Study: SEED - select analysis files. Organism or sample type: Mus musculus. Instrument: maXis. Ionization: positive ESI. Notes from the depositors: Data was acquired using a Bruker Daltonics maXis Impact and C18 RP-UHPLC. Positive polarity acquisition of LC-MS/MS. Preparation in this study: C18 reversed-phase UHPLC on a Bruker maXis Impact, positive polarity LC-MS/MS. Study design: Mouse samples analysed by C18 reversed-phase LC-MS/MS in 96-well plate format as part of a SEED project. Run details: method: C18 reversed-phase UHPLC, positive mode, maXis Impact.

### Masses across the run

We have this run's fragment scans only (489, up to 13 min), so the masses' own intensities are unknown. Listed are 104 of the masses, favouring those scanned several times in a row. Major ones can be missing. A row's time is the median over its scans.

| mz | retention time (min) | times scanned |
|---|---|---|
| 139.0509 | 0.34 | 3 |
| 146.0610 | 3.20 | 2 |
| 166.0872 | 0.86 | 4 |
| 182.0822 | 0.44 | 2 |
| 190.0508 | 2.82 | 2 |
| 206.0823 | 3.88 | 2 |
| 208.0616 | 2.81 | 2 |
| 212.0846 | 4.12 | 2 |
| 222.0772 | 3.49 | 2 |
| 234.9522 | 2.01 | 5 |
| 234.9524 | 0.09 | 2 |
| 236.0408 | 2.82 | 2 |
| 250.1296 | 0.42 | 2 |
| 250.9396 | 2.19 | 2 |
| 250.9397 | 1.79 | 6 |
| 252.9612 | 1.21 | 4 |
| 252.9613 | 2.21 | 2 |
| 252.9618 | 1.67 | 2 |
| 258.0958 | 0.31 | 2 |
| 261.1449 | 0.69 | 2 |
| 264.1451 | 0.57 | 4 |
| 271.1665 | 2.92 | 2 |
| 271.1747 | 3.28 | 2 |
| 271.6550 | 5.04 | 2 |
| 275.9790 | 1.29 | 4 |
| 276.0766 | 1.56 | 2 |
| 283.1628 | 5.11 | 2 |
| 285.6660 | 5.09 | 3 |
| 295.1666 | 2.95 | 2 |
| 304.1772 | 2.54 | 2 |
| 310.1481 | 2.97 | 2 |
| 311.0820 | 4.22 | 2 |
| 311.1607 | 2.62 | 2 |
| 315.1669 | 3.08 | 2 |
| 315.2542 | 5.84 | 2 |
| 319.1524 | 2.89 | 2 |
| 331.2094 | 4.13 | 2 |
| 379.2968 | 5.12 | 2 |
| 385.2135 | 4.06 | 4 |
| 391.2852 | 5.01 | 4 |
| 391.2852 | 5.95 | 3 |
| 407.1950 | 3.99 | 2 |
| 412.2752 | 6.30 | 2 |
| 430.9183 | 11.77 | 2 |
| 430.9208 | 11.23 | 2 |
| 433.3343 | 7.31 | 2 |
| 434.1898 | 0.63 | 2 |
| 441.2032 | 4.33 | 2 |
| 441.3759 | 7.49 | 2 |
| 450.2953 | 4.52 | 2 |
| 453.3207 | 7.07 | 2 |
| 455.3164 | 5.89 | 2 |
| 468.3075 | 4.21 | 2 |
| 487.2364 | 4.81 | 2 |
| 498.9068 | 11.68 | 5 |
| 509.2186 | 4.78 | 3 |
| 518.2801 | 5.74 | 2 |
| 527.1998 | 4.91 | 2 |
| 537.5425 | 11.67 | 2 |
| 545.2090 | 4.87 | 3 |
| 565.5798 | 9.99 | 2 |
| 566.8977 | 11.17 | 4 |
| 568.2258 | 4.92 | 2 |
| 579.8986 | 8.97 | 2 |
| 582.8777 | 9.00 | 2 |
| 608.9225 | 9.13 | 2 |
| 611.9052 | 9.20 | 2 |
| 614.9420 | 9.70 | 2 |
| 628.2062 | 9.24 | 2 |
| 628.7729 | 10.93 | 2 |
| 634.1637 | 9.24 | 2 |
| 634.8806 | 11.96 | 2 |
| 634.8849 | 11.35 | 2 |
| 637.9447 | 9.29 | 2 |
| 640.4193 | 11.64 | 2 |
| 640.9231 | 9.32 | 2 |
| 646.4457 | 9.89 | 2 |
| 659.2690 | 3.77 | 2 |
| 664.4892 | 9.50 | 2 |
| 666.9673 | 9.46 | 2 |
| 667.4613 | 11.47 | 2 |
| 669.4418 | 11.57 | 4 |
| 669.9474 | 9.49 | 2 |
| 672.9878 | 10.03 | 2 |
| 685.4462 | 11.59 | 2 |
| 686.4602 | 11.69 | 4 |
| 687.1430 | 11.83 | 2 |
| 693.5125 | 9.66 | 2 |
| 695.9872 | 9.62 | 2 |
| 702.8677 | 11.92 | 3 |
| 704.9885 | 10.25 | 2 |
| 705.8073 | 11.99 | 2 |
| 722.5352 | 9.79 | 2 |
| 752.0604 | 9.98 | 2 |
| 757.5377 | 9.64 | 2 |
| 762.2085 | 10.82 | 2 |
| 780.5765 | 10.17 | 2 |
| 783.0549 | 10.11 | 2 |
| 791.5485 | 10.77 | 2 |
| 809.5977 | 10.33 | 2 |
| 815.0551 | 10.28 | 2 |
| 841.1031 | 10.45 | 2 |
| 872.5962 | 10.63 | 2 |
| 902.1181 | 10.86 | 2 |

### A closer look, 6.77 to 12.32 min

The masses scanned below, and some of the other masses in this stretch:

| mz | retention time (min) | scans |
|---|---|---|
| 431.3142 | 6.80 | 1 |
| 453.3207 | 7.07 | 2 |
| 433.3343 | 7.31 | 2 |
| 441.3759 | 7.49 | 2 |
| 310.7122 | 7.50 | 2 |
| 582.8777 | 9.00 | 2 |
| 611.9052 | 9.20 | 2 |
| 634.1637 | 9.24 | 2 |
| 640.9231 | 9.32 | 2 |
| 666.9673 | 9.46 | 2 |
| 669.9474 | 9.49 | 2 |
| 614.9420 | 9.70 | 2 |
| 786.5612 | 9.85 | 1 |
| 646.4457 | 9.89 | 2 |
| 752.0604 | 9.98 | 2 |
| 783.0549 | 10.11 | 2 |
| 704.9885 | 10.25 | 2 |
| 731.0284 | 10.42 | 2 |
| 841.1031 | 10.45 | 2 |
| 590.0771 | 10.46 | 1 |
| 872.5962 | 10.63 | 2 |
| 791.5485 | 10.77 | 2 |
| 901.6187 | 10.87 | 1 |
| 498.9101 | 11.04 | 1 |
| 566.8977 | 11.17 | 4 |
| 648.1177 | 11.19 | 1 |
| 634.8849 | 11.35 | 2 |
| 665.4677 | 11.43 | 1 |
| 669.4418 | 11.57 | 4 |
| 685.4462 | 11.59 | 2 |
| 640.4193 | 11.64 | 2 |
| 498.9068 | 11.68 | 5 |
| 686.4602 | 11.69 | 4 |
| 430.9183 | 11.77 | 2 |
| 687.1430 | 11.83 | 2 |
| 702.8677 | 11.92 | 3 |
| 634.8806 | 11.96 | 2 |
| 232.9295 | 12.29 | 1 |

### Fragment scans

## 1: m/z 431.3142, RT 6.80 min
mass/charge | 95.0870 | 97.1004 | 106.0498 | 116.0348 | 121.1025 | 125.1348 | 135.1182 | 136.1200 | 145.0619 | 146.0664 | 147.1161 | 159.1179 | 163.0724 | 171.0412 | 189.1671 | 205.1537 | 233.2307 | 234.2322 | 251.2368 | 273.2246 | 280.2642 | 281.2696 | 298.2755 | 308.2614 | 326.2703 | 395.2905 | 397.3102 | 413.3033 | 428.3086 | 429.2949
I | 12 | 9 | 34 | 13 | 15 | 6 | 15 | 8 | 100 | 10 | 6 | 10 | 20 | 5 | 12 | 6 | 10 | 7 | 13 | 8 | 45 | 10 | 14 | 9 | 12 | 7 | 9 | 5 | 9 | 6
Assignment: [M+H]+ of C22H42N2O6; a weak lead is N-3-hydroxy-13-methyl-hexadecanoyl glycyl-serine, CC(C)CCCCCCCCCCCC(O)CC(=O)NCC(=O)NC(CO)C(=O)O or something close to it. Confidence 0.63. Likely class: Carboxylic acids and derivatives.
Peak formulas, by exact mass: 413.3033 C22H41N2O5+; 395.2905 C22H39N2O4+; 326.2703 C19H36NO3+; 308.2614 C19H34NO2+; 298.2755 C18H36NO2+; 280.2642 C18H34NO+; 251.2368 C17H31O+; 171.0412 C6H7N2O4+; 163.0724 C5H11N2O4+; 159.1179 C12H15+; 145.0619 C5H9N2O3+; 135.1182 C10H15+; 121.1025 C9H13+; 116.0348 C4H6NO3+; 106.0498 C3H8NO3+; 97.1004 C7H13+; 95.0870 C7H11+

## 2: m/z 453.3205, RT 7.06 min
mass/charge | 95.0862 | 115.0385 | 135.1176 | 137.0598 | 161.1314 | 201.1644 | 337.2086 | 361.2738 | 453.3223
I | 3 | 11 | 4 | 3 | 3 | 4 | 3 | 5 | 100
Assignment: C24H46NaO6+; most likely C24H46O6 as [M+Na]+. No structure assigned. Confidence 0.87.
Peak formulas, by exact mass: 453.3223 C24H46NaO6+ (precursor); 201.1644 C15H21+; 137.0598 C8H9O2+; 135.1176 C10H15+; 115.0385 C5H7O3+; 95.0862 C7H11+

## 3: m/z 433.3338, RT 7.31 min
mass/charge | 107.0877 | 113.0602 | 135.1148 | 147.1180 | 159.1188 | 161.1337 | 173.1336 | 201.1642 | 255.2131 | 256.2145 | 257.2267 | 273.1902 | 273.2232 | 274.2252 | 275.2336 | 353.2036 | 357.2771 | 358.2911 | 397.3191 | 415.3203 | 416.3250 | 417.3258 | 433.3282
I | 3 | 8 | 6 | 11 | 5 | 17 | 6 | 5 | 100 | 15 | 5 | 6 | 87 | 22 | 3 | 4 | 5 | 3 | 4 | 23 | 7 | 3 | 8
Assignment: [M+H]+ of C27H44O4; a weak lead is Barbourgenin, CC1C2C(CC3C4CCC5CC(O)CCC5(C)C4CCC32C)OC12CCC(CO)CO2 or something close to it. Confidence 0.50.
Peak formulas, by exact mass: 433.3282 C27H45O4+ (precursor); 415.3203 C27H43O3+; 273.2232 C19H29O+; 257.2267 C19H29+; 255.2131 C19H27+; 201.1642 C15H21+; 173.1336 C13H17+; 161.1337 C12H17+; 147.1180 C11H15+; 113.0602 C6H9O2+

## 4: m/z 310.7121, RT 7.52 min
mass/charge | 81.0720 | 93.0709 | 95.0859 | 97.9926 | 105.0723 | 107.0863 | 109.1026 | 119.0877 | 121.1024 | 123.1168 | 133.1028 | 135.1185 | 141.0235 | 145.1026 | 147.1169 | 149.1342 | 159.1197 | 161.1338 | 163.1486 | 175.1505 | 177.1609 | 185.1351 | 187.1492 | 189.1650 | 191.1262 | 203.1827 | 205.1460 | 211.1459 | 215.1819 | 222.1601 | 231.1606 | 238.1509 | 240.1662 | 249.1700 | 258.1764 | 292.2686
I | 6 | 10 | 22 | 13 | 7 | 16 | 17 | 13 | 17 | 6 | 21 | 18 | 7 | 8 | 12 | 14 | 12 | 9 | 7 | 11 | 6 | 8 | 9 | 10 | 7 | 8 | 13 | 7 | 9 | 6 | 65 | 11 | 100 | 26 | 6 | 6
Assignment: By mass alone: 109.1026 C8H13+, 107.0863 C8H11+, 95.0859 C7H11+, 93.0709 C7H9+.

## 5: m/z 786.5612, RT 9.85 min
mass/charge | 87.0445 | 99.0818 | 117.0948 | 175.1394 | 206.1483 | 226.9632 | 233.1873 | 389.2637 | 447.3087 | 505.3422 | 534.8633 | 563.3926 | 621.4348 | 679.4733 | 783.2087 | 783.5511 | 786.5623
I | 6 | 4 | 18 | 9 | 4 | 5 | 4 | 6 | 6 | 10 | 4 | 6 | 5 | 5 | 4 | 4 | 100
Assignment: By mass alone: 99.0818 C6H11O+, 87.0445 C4H7O2+.

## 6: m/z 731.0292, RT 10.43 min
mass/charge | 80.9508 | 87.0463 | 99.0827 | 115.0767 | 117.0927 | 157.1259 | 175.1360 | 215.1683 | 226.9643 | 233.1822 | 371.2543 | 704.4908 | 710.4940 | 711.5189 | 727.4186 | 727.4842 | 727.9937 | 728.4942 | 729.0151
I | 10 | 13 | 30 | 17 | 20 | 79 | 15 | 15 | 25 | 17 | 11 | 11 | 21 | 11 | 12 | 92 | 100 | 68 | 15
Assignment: By mass alone: 117.0927 C6H13O2+, 115.0767 C6H11O2+.

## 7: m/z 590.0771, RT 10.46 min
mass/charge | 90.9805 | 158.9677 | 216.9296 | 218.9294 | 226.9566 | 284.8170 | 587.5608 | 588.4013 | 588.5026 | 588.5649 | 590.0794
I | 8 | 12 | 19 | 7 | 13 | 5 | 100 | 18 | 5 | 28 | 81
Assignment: Likely inorganic or metal-containing ion. Confidence 0.80.

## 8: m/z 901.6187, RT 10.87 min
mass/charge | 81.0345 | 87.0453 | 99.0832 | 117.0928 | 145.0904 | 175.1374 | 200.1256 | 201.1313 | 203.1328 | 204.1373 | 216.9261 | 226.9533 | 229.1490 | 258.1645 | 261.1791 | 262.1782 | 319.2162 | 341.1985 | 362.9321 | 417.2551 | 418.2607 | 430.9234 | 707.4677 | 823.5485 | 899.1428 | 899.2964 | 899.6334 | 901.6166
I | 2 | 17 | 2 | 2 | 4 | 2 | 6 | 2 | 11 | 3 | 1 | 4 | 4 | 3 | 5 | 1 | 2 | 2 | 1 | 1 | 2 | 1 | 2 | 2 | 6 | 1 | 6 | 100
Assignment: By mass alone: 87.0453 C4H7O2+, 81.0345 C5H5O+.

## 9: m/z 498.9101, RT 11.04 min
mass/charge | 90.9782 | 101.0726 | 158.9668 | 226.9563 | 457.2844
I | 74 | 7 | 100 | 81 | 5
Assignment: Likely inorganic or metal-containing ion. Confidence 0.80.

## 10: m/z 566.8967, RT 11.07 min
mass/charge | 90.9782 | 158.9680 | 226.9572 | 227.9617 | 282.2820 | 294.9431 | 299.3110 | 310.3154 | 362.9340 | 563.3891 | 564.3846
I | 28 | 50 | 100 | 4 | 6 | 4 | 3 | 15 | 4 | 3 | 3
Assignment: Likely inorganic or metal-containing ion. Confidence 0.80.

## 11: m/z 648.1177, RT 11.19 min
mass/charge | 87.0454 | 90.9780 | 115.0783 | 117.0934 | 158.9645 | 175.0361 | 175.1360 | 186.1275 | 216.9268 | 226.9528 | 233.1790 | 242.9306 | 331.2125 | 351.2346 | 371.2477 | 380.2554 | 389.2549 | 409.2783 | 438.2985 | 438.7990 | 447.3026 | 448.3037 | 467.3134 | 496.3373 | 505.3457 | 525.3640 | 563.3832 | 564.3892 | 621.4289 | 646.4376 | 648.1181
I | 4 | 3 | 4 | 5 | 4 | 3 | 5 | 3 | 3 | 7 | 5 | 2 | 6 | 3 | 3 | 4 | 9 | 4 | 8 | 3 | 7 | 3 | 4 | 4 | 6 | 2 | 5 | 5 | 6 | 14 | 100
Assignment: Likely inorganic or metal-containing ion. This scan alone may not settle the call. Confidence 0.78.

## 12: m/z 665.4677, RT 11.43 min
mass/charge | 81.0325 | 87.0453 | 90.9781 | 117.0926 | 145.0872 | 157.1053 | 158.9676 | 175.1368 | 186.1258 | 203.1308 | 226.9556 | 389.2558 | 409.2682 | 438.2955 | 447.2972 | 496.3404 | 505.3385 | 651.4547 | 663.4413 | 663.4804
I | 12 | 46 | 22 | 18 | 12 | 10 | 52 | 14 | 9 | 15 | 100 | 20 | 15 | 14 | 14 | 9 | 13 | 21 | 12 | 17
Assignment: By mass alone: 145.0872 C7H13O3+, 117.0926 C6H13O2+, 87.0453 C4H7O2+.

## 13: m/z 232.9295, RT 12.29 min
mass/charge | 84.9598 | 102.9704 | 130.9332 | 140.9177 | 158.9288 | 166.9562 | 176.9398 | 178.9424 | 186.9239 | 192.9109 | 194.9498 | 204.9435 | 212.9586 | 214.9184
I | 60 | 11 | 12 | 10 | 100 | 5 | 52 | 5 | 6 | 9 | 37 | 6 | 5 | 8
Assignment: Likely inorganic or metal-containing ion. Confidence 0.80.

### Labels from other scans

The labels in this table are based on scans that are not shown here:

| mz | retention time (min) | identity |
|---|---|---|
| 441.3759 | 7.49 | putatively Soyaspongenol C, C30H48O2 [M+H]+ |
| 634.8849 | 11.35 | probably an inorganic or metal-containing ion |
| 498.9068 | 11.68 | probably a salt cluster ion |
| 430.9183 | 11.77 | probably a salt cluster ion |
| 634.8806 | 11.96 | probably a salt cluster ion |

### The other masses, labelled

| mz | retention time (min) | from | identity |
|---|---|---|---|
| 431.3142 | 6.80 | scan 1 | tentatively N-3-hydroxy-13-methyl-hexadecanoyl glycyl-serine or an isomer, C22H42N2O6 [M+H]+ |
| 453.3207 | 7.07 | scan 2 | probably C24H46O6 [M+Na]+ |
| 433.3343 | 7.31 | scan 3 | tentatively Barbourgenin or an isomer, C27H44O4 [M+H]+ |
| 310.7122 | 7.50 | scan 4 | not assigned |
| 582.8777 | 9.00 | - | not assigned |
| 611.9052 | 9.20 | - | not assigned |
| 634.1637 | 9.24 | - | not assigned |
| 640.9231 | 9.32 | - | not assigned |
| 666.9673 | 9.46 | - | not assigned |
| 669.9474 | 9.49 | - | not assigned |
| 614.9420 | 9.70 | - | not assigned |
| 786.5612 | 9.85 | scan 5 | not assigned |
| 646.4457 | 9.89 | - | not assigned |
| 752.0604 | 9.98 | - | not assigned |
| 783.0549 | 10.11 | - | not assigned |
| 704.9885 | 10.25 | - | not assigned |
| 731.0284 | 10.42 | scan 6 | not assigned |
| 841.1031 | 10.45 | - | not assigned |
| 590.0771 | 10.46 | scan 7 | probably an inorganic or metal-containing ion |
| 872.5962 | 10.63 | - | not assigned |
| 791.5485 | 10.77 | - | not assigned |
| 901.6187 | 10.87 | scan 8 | not assigned |
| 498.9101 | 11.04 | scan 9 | probably an inorganic or metal-containing ion |
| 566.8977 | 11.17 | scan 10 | probably an inorganic or metal-containing ion |
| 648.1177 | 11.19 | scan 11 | probably an inorganic or metal-containing ion |
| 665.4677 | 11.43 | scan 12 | not assigned |
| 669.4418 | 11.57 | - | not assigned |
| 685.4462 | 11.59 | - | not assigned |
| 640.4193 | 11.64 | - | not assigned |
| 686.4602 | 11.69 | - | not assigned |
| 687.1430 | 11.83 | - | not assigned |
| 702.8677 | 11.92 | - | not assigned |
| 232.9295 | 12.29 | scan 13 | probably an inorganic or metal-containing ion |